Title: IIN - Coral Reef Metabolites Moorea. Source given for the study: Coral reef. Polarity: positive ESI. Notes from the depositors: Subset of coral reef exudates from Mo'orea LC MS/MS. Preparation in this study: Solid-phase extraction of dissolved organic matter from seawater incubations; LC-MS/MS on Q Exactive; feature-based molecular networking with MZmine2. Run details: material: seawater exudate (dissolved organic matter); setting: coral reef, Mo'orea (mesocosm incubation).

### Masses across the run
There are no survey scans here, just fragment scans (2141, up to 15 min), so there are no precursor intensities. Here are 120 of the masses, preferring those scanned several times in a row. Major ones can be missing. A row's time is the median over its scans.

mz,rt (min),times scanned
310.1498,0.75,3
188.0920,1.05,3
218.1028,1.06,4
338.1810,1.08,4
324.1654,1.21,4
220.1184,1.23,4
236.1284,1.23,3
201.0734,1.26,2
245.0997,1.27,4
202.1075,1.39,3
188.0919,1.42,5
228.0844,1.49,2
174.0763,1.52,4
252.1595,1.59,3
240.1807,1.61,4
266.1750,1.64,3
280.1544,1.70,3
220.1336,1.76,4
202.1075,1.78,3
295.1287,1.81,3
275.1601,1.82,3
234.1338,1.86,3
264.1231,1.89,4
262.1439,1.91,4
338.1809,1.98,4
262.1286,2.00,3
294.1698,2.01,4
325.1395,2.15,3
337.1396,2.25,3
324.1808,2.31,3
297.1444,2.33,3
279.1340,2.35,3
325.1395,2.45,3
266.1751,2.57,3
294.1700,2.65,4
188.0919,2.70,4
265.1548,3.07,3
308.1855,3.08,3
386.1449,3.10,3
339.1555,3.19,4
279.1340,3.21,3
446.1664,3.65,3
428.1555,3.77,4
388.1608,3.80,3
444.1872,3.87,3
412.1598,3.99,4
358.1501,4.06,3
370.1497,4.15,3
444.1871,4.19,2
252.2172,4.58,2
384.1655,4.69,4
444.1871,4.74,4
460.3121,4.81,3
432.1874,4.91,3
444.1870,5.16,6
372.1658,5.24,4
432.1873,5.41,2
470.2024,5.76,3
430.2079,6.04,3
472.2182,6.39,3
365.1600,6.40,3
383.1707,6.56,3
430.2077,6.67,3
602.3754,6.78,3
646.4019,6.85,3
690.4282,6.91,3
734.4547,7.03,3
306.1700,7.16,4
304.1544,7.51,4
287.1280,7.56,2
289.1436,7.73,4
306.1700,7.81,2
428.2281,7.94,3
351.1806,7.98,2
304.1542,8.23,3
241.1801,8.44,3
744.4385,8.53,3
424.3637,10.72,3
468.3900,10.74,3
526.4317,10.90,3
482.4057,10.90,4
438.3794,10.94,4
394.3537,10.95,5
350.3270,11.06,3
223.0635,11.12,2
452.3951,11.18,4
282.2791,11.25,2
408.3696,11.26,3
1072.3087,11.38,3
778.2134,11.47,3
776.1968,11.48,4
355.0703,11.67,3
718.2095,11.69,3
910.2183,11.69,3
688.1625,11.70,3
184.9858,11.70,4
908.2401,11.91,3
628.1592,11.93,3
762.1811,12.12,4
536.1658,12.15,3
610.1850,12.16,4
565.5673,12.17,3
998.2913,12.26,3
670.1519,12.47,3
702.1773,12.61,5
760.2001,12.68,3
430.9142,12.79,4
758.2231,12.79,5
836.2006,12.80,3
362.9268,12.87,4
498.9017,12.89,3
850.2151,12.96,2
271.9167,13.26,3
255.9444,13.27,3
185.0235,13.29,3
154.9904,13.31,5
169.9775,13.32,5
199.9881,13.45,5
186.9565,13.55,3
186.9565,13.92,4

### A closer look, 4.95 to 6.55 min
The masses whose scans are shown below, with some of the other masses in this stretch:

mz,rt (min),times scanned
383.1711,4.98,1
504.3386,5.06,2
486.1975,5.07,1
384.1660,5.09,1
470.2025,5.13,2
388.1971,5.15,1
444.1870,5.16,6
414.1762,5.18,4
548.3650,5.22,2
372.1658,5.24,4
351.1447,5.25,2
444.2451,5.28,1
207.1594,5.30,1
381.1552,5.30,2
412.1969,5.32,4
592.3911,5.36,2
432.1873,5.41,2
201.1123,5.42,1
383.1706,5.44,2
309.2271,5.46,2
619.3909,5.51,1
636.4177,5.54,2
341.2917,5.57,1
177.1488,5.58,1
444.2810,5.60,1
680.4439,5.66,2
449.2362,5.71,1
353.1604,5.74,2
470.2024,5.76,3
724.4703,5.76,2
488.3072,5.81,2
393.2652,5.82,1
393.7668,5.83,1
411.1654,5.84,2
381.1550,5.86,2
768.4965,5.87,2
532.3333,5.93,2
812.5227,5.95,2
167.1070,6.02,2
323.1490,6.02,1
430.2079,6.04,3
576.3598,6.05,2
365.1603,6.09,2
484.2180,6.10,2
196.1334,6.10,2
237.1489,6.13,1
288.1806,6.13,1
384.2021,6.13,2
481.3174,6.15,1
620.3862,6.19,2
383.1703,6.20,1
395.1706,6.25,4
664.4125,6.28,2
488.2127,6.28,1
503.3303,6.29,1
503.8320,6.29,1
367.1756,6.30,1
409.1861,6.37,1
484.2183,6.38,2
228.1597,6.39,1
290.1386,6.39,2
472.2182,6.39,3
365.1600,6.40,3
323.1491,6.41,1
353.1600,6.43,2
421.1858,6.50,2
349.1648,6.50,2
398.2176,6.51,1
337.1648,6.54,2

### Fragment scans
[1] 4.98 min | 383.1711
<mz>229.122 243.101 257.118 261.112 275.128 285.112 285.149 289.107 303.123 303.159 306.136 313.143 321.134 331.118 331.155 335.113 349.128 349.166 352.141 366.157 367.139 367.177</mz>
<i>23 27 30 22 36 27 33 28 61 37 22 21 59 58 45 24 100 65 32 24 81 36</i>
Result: C19H27O8+; most likely C19H26O8 as [M+H]+. No structure assigned. A better scan would help confirm this.
Assigned peaks: 229.122 C15H17O2+; 257.118 C16H17O3+; 261.112 C15H17O4+; 275.128 C16H19O4+; 285.112 C17H17O4+; 285.149 C18H21O3+; 289.107 C16H17O5+; 303.123 C17H19O5+; 303.159 C18H23O4+ loss of CH4O4; 321.134 C17H21O6+ loss of C2H6O2; 331.118 C18H19O6+; 335.113 C17H19O7+; 349.128 C18H21O7+; 367.139 C18H23O8+ loss of CH4

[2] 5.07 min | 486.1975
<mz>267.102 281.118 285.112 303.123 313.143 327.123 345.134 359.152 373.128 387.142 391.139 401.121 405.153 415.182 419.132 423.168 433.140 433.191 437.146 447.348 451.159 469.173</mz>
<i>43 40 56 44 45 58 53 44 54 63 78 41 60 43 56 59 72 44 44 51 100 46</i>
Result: C22H32NO11+; most likely C22H28O11 as [M+NH4]+. No structure assigned.
Assigned peaks: 267.102 C17H15O3+; 303.123 C17H19O5+; 313.143 C19H21O4+; 327.123 C19H19O5+; 345.134 C19H21O6+; 373.128 C20H21O7+; 391.139 C20H23O8+; 451.159 C22H27O10+ loss of H2O + NH3

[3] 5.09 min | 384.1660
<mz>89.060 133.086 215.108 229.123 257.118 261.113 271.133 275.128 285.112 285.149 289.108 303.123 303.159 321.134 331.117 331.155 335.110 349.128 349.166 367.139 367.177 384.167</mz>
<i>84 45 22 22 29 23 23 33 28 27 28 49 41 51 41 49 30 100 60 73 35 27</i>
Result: Ion formula C18H26NO8+; adduct and structure open.
Assigned peaks: 89.060 C4H9O2+; 133.086 C6H13O3+; 215.108 C14H15O2+; 229.123 C15H17O2+; 257.118 C16H17O3+; 261.113 C15H17O4+; 271.133 C17H19O3+; 275.128 C16H19O4+; 285.112 C17H17O4+; 289.108 C16H17O5+; 303.123 C17H19O5+; 321.134 C17H21O6+ loss of CH5NO2; 331.117 C18H19O6+ loss of 2 H2O + NH3; 349.128 C18H21O7+ loss of H2O + NH3; 367.139 C18H23O8+ loss of NH3; 384.167 C18H26NO8+ precursor

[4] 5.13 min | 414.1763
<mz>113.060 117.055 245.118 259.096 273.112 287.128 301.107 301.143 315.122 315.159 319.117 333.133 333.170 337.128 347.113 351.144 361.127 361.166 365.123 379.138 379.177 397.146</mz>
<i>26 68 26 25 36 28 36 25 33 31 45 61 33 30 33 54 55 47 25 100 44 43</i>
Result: C19H28NO9+; most likely C19H24O9 as [M+NH4]+. No structure assigned.
Assigned peaks: 113.060 C6H9O2+; 117.055 C5H9O3+; 245.118 C15H17O3+; 273.112 C16H17O4+; 287.128 C17H19O4+; 301.107 C17H17O5+; 301.143 C18H21O4+; 315.122 C18H19O5+; 319.117 C17H19O6+; 333.133 C18H21O6+; 337.128 C17H21O7+ loss of C2H7NO2; 347.113 C18H19O7+; 351.144 C18H23O7+ loss of CH5NO2; 365.123 C18H21O8+; 379.138 C19H23O8+ loss of H2O + NH3

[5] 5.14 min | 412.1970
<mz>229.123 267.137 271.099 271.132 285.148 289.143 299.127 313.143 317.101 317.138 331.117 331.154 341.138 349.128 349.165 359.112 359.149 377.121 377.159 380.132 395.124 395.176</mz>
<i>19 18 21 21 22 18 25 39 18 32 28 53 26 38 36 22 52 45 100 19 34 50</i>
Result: C20H30NO8+; most likely C20H26O8 as [M+NH4]+. No structure assigned.
Assigned peaks: 229.123 C15H17O2+; 285.148 C18H21O3+; 289.143 C17H21O4+; 299.127 C18H19O4+; 313.143 C19H21O4+; 317.101 C17H17O6+; 317.138 C18H21O5+; 331.117 C18H19O6+; 331.154 C19H23O5+; 341.138 C20H21O5+; 349.128 C18H21O7+; 349.165 C19H25O6+ loss of CH5NO2; 359.149 C20H23O6+ loss of 2 H2O + NH3; 377.159 C20H25O7+ loss of H2O + NH3

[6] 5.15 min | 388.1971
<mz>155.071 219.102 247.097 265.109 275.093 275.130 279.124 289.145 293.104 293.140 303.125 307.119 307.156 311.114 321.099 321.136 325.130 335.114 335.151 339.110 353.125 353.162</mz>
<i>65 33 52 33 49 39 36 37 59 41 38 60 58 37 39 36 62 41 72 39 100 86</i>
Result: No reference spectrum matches. Formula: undetermined. Fragments with one fitting formula: 155.071 C8H11O3+.

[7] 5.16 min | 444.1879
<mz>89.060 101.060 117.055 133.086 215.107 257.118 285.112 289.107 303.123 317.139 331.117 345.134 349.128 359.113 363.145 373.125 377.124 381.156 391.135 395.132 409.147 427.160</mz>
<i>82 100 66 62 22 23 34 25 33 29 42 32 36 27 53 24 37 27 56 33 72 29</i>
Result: C20H30NO10+; most likely C20H26O10 as [M+NH4]+. No structure assigned.
Assigned peaks: 89.060 C4H9O2+; 101.060 C5H9O2+; 117.055 C5H9O3+; 133.086 C6H13O3+; 215.107 C14H15O2+; 285.112 C17H17O4+; 303.123 C17H19O5+; 317.139 C18H21O5+; 331.117 C18H19O6+; 345.134 C19H21O6+; 349.128 C18H21O7+; 359.113 C19H19O7+; 363.145 C19H23O7+; 377.124 C19H21O8+; 381.156 C19H25O8+ loss of CH5NO2; 427.160 C20H27O10+ loss of NH3

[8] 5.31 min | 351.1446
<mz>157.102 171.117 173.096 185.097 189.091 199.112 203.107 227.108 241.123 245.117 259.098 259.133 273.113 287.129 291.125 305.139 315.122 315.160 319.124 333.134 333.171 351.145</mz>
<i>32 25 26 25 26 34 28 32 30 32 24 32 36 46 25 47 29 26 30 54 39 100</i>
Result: C18H23O7+; most likely C18H22O7 as [M+H]+. No structure assigned.
Assigned peaks: 157.102 C12H13+; 171.117 C13H15+; 173.096 C12H13O+; 185.097 C13H13O+; 189.091 C12H13O2+; 199.112 C14H15O+; 203.107 C13H15O2+; 227.108 C15H15O2+; 241.123 C16H17O2+; 259.098 C15H15O4+ loss of C3H8O3; 259.133 C16H19O3+ loss of C2H4O4; 273.113 C16H17O4+ loss of C2H6O3; 287.129 C17H19O4+ loss of CH2O2 + H2O; 305.139 C17H21O5+ loss of CH2O2; 315.122 C18H19O5+ loss of 2 H2O; 333.134 C18H21O6+ loss of H2O; 351.145 C18H23O7+ precursor

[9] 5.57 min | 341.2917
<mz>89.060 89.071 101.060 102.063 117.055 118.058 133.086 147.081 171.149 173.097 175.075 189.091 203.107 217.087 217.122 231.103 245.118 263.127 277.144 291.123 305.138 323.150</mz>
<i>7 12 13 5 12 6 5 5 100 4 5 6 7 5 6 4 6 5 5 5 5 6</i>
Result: Ion formula probably C18H37N4O2+.
Assigned peaks: 89.071 C3H9N2O+; 101.060 C5H9O2+; 147.081 C10H11O+; 171.149 C9H19N2O+; 173.097 C12H13O+; 175.075 C11H11O2+

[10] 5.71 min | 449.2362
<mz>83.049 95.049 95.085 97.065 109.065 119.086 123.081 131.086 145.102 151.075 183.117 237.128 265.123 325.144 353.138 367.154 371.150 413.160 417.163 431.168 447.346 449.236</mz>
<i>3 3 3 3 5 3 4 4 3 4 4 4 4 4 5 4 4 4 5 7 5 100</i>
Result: C19H38NaO10+; most likely C19H38O10 as [M+Na]+. No structure assigned. Another ion of the same compound would help confirm this.
Assigned peaks: 83.049 C5H7O+; 95.049 C6H7O+; 95.085 C7H11+; 97.065 C6H9O+; 109.065 C7H9O+; 119.086 C9H11+; 123.081 C8H11O+; 131.086 C10H11+; 145.102 C11H13+; 151.075 C9H11O2+; 183.117 C14H15+; 237.128 C17H17O+; 449.236 C19H38NaO10+ precursor

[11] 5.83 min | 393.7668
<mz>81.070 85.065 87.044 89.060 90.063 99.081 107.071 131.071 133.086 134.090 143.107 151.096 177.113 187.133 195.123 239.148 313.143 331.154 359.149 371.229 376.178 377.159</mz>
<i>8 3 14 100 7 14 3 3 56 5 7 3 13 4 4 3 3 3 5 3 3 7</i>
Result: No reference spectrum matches. Formula: undetermined. Fragments with one fitting formula: 143.107 C8H15O2+, 133.086 C6H13O3+, 99.081 C6H11O+, 89.060 C4H9O2+, 87.044 C4H7O2+, 81.070 C6H9+.

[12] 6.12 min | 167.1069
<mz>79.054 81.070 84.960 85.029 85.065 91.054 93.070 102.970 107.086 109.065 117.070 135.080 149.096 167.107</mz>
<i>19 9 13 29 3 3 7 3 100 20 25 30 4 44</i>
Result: Ion formula C10H15O2+; adduct and structure open.
Assigned peaks: 79.054 C6H7+ loss of C4H8O2; 81.070 C6H9+ loss of C4H6O2; 85.029 C4H5O2+ loss of C6H10; 93.070 C7H9+ loss of C3H6O2; 107.086 C8H11+ loss of C2H4O2; 109.065 C7H9O+ loss of C3H6O; 117.070 C9H9+; 135.080 C9H11O+ loss of CH4O; 149.096 C10H13O+ loss of H2O; 167.107 C10H15O2+ precursor

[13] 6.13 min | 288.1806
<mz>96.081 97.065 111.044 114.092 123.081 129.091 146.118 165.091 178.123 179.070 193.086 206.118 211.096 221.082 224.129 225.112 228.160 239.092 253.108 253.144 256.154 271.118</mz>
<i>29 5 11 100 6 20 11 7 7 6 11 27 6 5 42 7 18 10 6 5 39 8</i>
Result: C14H26NO5+; most likely C14H25NO5 as [M+H]+. No structure assigned. Class: Fatty Acyls.
Chance of each structure for C14H25NO5 [M+H]+: 10% COC(=O)CCCCCNC(=O)CCCCCC(=O)O (in silico); 5% COC(=O)CCCCCNC(=O)CCCCC(=O)OC (in silico); 85% none of these
Assigned peaks: 96.081 C6H10N+; 97.065 C6H9O+; 111.044 C6H7O2+; 114.092 C6H12NO+; 123.081 C8H11O+; 129.091 C7H13O2+; 146.118 C7H16NO2+; 178.123 C11H16NO+; 193.086 C11H13O3+; 206.118 C12H16NO2+; 211.096 C11H15O4+; 224.129 C12H18NO3+; 225.112 C12H17O4+; 228.160 C12H22NO3+ loss of C2H4O2; 253.144 C14H21O4+ loss of H2O + NH3; 256.154 C13H22NO4+ loss of CH4O

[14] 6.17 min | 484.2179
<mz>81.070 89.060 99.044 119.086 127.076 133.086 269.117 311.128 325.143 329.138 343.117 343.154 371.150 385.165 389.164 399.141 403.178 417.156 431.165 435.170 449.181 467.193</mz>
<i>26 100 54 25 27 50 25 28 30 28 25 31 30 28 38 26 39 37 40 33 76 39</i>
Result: C23H34NO10+; most likely C23H30O10 as [M+NH4]+. No structure assigned.
Assigned peaks: 81.070 C6H9+; 89.060 C4H9O2+; 99.044 C5H7O2+; 119.086 C9H11+; 127.076 C7H11O2+; 133.086 C6H13O3+; 325.143 C20H21O4+; 343.154 C20H23O5+; 371.150 C21H23O6+; 385.165 C22H25O6+; 417.156 C22H25O8+; 449.181 C23H29O9+ loss of H2O + NH3; 467.193 C23H31O10+ loss of NH3

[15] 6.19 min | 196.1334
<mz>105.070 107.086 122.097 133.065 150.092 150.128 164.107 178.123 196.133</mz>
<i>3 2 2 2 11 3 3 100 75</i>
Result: Ion formula C11H18NO2+; adduct and structure open.
Assigned peaks: 150.092 C9H12NO+ loss of C2H6O; 178.123 C11H16NO+ loss of H2O; 196.133 C11H18NO2+ precursor

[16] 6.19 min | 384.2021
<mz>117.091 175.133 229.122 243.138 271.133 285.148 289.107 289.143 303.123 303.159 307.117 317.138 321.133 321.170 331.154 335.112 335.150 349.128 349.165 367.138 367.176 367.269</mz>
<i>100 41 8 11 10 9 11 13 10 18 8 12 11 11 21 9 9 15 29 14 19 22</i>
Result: C19H30NO7+; most likely C19H26O7 as [M+NH4]+. No structure assigned.
Assigned peaks: 117.091 C6H13O2+; 175.133 C9H19O3+; 243.138 C16H19O2+; 271.133 C17H19O3+; 285.148 C18H21O3+; 289.107 C16H17O5+; 289.143 C17H21O4+; 303.123 C17H19O5+; 303.159 C18H23O4+; 307.117 C16H19O6+; 317.138 C18H21O5+; 321.133 C17H21O6+; 321.170 C18H25O5+ loss of CH5NO2; 331.154 C19H23O5+ loss of 2 H2O + NH3; 335.150 C18H23O6+; 349.165 C19H25O6+ loss of H2O + NH3; 367.176 C19H27O7+ loss of NH3

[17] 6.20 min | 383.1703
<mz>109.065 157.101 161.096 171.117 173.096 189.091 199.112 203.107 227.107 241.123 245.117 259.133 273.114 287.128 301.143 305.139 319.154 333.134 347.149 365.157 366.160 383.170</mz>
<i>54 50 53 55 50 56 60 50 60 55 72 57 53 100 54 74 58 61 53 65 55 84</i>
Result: Ion formula C19H27O8+; adduct and structure open.
Assigned peaks: 109.065 C7H9O+; 157.101 C12H13+; 161.096 C11H13O+; 171.117 C13H15+; 173.096 C12H13O+; 189.091 C12H13O2+; 199.112 C14H15O+; 203.107 C13H15O2+; 241.123 C16H17O2+; 245.117 C15H17O3+; 259.133 C16H19O3+; 287.128 C17H19O4+; 301.143 C18H21O4+; 305.139 C17H21O5+ loss of C2H6O3; 319.154 C18H23O5+ loss of CH2O2 + H2O; 333.134 C18H21O6+; 347.149 C19H23O6+ loss of 2 H2O; 383.170 C19H27O8+ precursor

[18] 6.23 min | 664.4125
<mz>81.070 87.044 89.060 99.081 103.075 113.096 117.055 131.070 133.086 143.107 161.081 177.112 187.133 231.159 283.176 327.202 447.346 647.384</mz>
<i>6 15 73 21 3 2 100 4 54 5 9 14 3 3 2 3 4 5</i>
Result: C29H62NO15+; most likely C29H58O15 as [M+NH4]+. No structure assigned.
Assigned peaks: 81.070 C6H9+; 87.044 C4H7O2+; 89.060 C4H9O2+; 99.081 C6H11O+; 117.055 C5H9O3+; 131.070 C6H11O3+; 133.086 C6H13O3+; 143.107 C8H15O2+; 161.081 C7H13O4+; 177.112 C8H17O4+; 647.384 C29H59O15+ loss of NH3

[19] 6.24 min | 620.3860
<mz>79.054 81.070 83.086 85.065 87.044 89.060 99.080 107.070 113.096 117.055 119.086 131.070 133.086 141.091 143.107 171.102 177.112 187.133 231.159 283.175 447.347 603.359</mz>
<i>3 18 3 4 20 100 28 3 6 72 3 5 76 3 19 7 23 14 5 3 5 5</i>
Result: C27H58NO14+; most likely C27H54O14 as [M+NH4]+. No structure assigned.
Assigned peaks: 81.070 C6H9+; 87.044 C4H7O2+; 89.060 C4H9O2+; 99.080 C6H11O+; 113.096 C7H13O+; 117.055 C5H9O3+; 131.070 C6H11O3+; 133.086 C6H13O3+; 143.107 C8H15O2+; 171.102 C9H15O3+; 177.112 C8H17O4+; 187.133 C10H19O3+; 231.159 C12H23O4+; 603.359 C27H55O14+ loss of NH3

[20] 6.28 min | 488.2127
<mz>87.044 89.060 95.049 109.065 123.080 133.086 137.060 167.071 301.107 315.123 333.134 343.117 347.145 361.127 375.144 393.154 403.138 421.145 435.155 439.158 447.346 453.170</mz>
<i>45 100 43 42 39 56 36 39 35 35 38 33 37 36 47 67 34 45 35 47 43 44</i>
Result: C22H34NO11+; most likely C22H30O11 as [M+NH4]+. No structure assigned.
Assigned peaks: 87.044 C4H7O2+; 89.060 C4H9O2+; 95.049 C6H7O+; 109.065 C7H9O+; 123.080 C8H11O+; 133.086 C6H13O3+; 137.060 C8H9O2+; 167.071 C9H11O3+; 343.117 C19H19O6+; 361.127 C19H21O7+; 375.144 C20H23O7+; 393.154 C20H25O8+

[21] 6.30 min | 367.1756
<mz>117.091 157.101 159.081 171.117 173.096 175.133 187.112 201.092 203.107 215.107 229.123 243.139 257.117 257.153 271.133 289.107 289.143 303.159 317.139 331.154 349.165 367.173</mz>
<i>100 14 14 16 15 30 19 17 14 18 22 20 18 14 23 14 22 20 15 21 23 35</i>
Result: Ion formula C19H27O7+; adduct and structure open. A better scan would help confirm this.
Assigned peaks: 117.091 C6H13O2+; 157.101 C12H13+; 159.081 C11H11O+; 171.117 C13H15+; 173.096 C12H13O+; 175.133 C9H19O3+; 187.112 C13H15O+; 201.092 C13H13O2+; 203.107 C13H15O2+; 215.107 C14H15O2+; 229.123 C15H17O2+; 243.139 C16H19O2+; 257.117 C16H17O3+; 257.153 C17H21O2+; 271.133 C17H19O3+; 289.107 C16H17O5+; 289.143 C17H21O4+ loss of C2H6O3; 303.159 C18H23O4+ loss of CH2O2 + H2O; 317.139 C18H21O5+; 331.154 C19H23O5+ loss of 2 H2O; 349.165 C19H25O6+ loss of H2O; 367.173 C19H27O7+ precursor

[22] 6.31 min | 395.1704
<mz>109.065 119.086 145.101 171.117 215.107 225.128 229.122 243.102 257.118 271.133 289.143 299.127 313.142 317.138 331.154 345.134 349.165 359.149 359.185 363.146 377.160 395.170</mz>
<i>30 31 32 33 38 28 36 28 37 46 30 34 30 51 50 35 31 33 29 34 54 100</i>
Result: Ion formula C20H27O8+; adduct and structure open.
Assigned peaks: 109.065 C7H9O+; 119.086 C9H11+; 145.101 C11H13+; 171.117 C13H15+; 215.107 C14H15O2+; 225.128 C16H17O+; 229.122 C15H17O2+; 243.102 C15H15O3+; 257.118 C16H17O3+; 271.133 C17H19O3+; 289.143 C17H21O4+; 299.127 C18H19O4+; 317.138 C18H21O5+ loss of C2H6O3; 331.154 C19H23O5+ loss of CH2O2 + H2O; 345.134 C19H21O6+; 349.165 C19H25O6+ loss of CH2O2; 359.149 C20H23O6+ loss of 2 H2O; 377.160 C20H25O7+ loss of H2O; 395.170 C20H27O8+ precursor

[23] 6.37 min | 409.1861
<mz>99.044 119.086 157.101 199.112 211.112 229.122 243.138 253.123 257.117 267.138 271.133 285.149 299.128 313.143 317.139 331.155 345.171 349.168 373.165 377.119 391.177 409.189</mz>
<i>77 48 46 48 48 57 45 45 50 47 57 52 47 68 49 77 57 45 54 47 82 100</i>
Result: Ion formula C21H29O8+; adduct and structure open.
Assigned peaks: 99.044 C5H7O2+; 119.086 C9H11+; 157.101 C12H13+; 199.112 C14H15O+; 211.112 C15H15O+; 229.122 C15H17O2+; 243.138 C16H19O2+; 257.117 C16H17O3+; 267.138 C18H19O2+; 271.133 C17H19O3+; 285.149 C18H21O3+; 299.128 C18H19O4+; 313.143 C19H21O4+; 317.139 C18H21O5+ loss of C3H8O3; 331.155 C19H23O5+ loss of C2H6O3; 345.171 C20H25O5+ loss of CH2O2 + H2O; 373.165 C21H25O6+ loss of 2 H2O; 391.177 C21H27O7+ loss of H2O; 409.189 C21H29O8+ precursor

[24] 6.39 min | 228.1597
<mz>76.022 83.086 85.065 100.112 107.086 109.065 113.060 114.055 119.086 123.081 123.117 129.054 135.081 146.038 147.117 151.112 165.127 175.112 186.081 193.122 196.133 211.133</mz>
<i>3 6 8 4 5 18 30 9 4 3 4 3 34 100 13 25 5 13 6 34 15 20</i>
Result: C12H22NO3+; most likely C12H21NO3 as [M+H]+. No structure assigned.
Assigned peaks: 83.086 C6H11+; 85.065 C5H9O+; 100.112 C6H14N+; 107.086 C8H11+; 109.065 C7H9O+; 113.060 C6H9O2+; 114.055 C5H8NO2+; 123.117 C9H15+; 135.081 C9H11O+; 147.117 C11H15+; 151.112 C10H15O+ loss of C2H7NO2; 165.127 C11H17O+ loss of CH5NO2; 175.112 C12H15O+ loss of 2 H2O + NH3; 193.122 C12H17O2+ loss of H2O + NH3; 196.133 C11H18NO2+ loss of CH4O; 211.133 C12H19O3+ loss of NH3

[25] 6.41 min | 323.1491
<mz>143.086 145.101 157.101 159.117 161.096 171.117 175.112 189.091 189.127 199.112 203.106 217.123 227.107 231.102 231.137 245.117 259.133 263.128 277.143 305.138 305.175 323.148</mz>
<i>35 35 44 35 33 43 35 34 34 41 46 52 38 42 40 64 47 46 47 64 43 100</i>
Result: Ion formula C17H23O6+; adduct and structure open.
Assigned peaks: 143.086 C11H11+; 145.101 C11H13+; 157.101 C12H13+; 159.117 C12H15+; 161.096 C11H13O+; 171.117 C13H15+; 175.112 C12H15O+; 189.091 C12H13O2+; 189.127 C13H17O+; 199.112 C14H15O+; 203.106 C13H15O2+; 217.123 C14H17O2+; 227.107 C15H15O2+; 231.102 C14H15O3+ loss of C3H8O3; 231.137 C15H19O2+ loss of C2H4O4; 245.117 C15H17O3+ loss of C2H6O3; 259.133 C16H19O3+ loss of CH2O2 + H2O; 263.128 C15H19O4+ loss of C2H4O2; 277.143 C16H21O4+ loss of CH2O2; 305.138 C17H21O5+ loss of H2O; 323.148 C17H23O6+ precursor

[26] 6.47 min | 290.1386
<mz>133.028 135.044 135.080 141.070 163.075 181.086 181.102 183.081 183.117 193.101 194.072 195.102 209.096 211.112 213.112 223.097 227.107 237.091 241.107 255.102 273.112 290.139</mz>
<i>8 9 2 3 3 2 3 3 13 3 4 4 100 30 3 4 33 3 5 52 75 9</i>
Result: C16H20NO4+; most likely C16H16O4 as [M+NH4]+. No structure assigned.
Assigned peaks: 133.028 C8H5O2+; 135.044 C8H7O2+; 183.117 C14H15+; 195.102 C11H15O3+ loss of C5H5NO; 209.096 C15H13O+; 211.112 C15H15O+ loss of CH5NO3; 223.097 C12H15O4+ loss of C4H5N; 227.107 C15H15O2+ loss of CH5NO2; 255.102 C16H15O3+ loss of H2O + NH3; 273.112 C16H17O4+ loss of NH3; 290.139 C16H20NO4+ precursor

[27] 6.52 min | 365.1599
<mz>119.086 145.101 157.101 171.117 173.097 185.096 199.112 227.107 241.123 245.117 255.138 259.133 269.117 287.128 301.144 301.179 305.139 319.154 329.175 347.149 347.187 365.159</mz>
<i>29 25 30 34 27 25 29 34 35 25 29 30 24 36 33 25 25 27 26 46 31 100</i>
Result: Ion formula C19H25O7+; adduct and structure open.
Assigned peaks: 119.086 C9H11+; 145.101 C11H13+; 157.101 C12H13+; 171.117 C13H15+; 173.097 C12H13O+; 185.096 C13H13O+; 199.112 C14H15O+; 227.107 C15H15O2+; 241.123 C16H17O2+; 245.117 C15H17O3+; 255.138 C17H19O2+; 259.133 C16H19O3+; 269.117 C17H17O3+; 287.128 C17H19O4+ loss of C2H6O3; 301.144 C18H21O4+ loss of CH2O2 + H2O; 305.139 C17H21O5+ loss of C2H4O2; 319.154 C18H23O5+ loss of CH2O2; 347.149 C19H23O6+ loss of H2O; 365.159 C19H25O7+ precursor

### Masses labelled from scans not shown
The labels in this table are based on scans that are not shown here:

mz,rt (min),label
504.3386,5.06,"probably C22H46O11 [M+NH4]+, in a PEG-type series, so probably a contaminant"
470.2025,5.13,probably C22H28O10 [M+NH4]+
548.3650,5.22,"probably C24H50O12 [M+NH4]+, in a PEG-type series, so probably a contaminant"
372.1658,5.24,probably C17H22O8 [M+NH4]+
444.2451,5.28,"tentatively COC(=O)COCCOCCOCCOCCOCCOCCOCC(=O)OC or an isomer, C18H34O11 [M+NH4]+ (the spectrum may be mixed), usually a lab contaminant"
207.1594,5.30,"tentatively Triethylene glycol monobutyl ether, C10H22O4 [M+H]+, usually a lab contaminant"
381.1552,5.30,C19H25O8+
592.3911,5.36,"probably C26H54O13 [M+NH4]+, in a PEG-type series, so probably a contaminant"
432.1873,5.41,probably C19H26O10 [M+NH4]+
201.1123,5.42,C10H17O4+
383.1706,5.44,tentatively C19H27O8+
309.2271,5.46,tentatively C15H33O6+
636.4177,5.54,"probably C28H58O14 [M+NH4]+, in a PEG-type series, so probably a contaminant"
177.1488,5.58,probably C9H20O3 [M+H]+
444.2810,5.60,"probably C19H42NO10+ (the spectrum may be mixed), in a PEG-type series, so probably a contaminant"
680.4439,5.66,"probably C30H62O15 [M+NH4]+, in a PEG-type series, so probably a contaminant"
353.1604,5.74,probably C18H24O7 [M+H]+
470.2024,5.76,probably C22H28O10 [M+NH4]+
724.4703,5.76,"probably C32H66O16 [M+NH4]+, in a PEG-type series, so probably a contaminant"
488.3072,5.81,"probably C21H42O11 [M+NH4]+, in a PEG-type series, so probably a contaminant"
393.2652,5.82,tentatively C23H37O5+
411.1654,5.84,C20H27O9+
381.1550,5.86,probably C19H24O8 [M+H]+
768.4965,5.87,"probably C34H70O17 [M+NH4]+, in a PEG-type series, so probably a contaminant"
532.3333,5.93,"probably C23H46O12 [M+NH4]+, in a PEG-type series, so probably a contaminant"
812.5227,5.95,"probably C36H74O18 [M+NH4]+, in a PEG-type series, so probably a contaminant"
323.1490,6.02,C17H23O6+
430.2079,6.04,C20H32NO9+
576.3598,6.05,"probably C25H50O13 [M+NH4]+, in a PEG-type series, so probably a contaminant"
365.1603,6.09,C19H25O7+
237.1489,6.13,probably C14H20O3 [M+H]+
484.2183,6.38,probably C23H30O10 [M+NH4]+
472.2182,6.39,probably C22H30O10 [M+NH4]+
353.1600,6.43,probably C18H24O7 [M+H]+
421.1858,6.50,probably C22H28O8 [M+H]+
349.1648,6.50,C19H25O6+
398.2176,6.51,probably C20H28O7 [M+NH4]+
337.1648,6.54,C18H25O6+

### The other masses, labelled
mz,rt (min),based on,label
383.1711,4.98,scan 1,probably C19H26O8 [M+H]+
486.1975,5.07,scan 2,probably C22H28O11 [M+NH4]+
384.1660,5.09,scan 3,C18H26NO8+
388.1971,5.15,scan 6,unassigned
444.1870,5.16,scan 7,probably C20H26O10 [M+NH4]+
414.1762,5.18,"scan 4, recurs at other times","probably C19H24O9 [M+NH4]+ (perhaps background, or a peak's tail)"
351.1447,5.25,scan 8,probably C18H22O7 [M+H]+
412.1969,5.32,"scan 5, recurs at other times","probably C20H26O8 [M+NH4]+ (perhaps background, or a peak's tail)"
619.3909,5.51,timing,"probably [M+H]+ of the molecule that gives 636.4177 (C28H58O14), in a PEG-type series, so probably a contaminant"
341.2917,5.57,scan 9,tentatively C18H37N4O2+
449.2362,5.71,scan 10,probably C19H38O10 [M+Na]+
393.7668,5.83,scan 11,unassigned
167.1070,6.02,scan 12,C10H15O2+
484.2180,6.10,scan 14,probably C23H30O10 [M+NH4]+
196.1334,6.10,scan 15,C11H18NO2+
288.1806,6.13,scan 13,probably C14H25NO5 [M+H]+
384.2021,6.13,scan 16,probably C19H26O7 [M+NH4]+
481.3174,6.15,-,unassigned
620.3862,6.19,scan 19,"probably C27H54O14 [M+NH4]+, in a PEG-type series, so probably a contaminant"
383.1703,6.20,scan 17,C19H27O8+
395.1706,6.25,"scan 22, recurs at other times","C20H27O8+ (perhaps background, or a peak's tail)"
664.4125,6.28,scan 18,"probably C29H58O15 [M+NH4]+, in a PEG-type series, so probably a contaminant"
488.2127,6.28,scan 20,probably C22H30O11 [M+NH4]+
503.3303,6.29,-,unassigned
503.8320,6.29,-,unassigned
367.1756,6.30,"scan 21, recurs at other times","probably C19H27O7+ (perhaps background, or a peak's tail)"
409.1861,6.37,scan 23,C21H29O8+
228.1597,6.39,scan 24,probably C12H21NO3 [M+H]+
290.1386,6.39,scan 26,probably C16H16O4 [M+NH4]+
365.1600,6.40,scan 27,C19H25O7+
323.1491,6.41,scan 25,C17H23O6+

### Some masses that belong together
- At 5.54 min, 2 masses probably come from one molecule, C28H58O14, in a PEG-type series, so probably a contaminant: 636.4177 [M+NH4]+ and 619.3909 [M+H]+.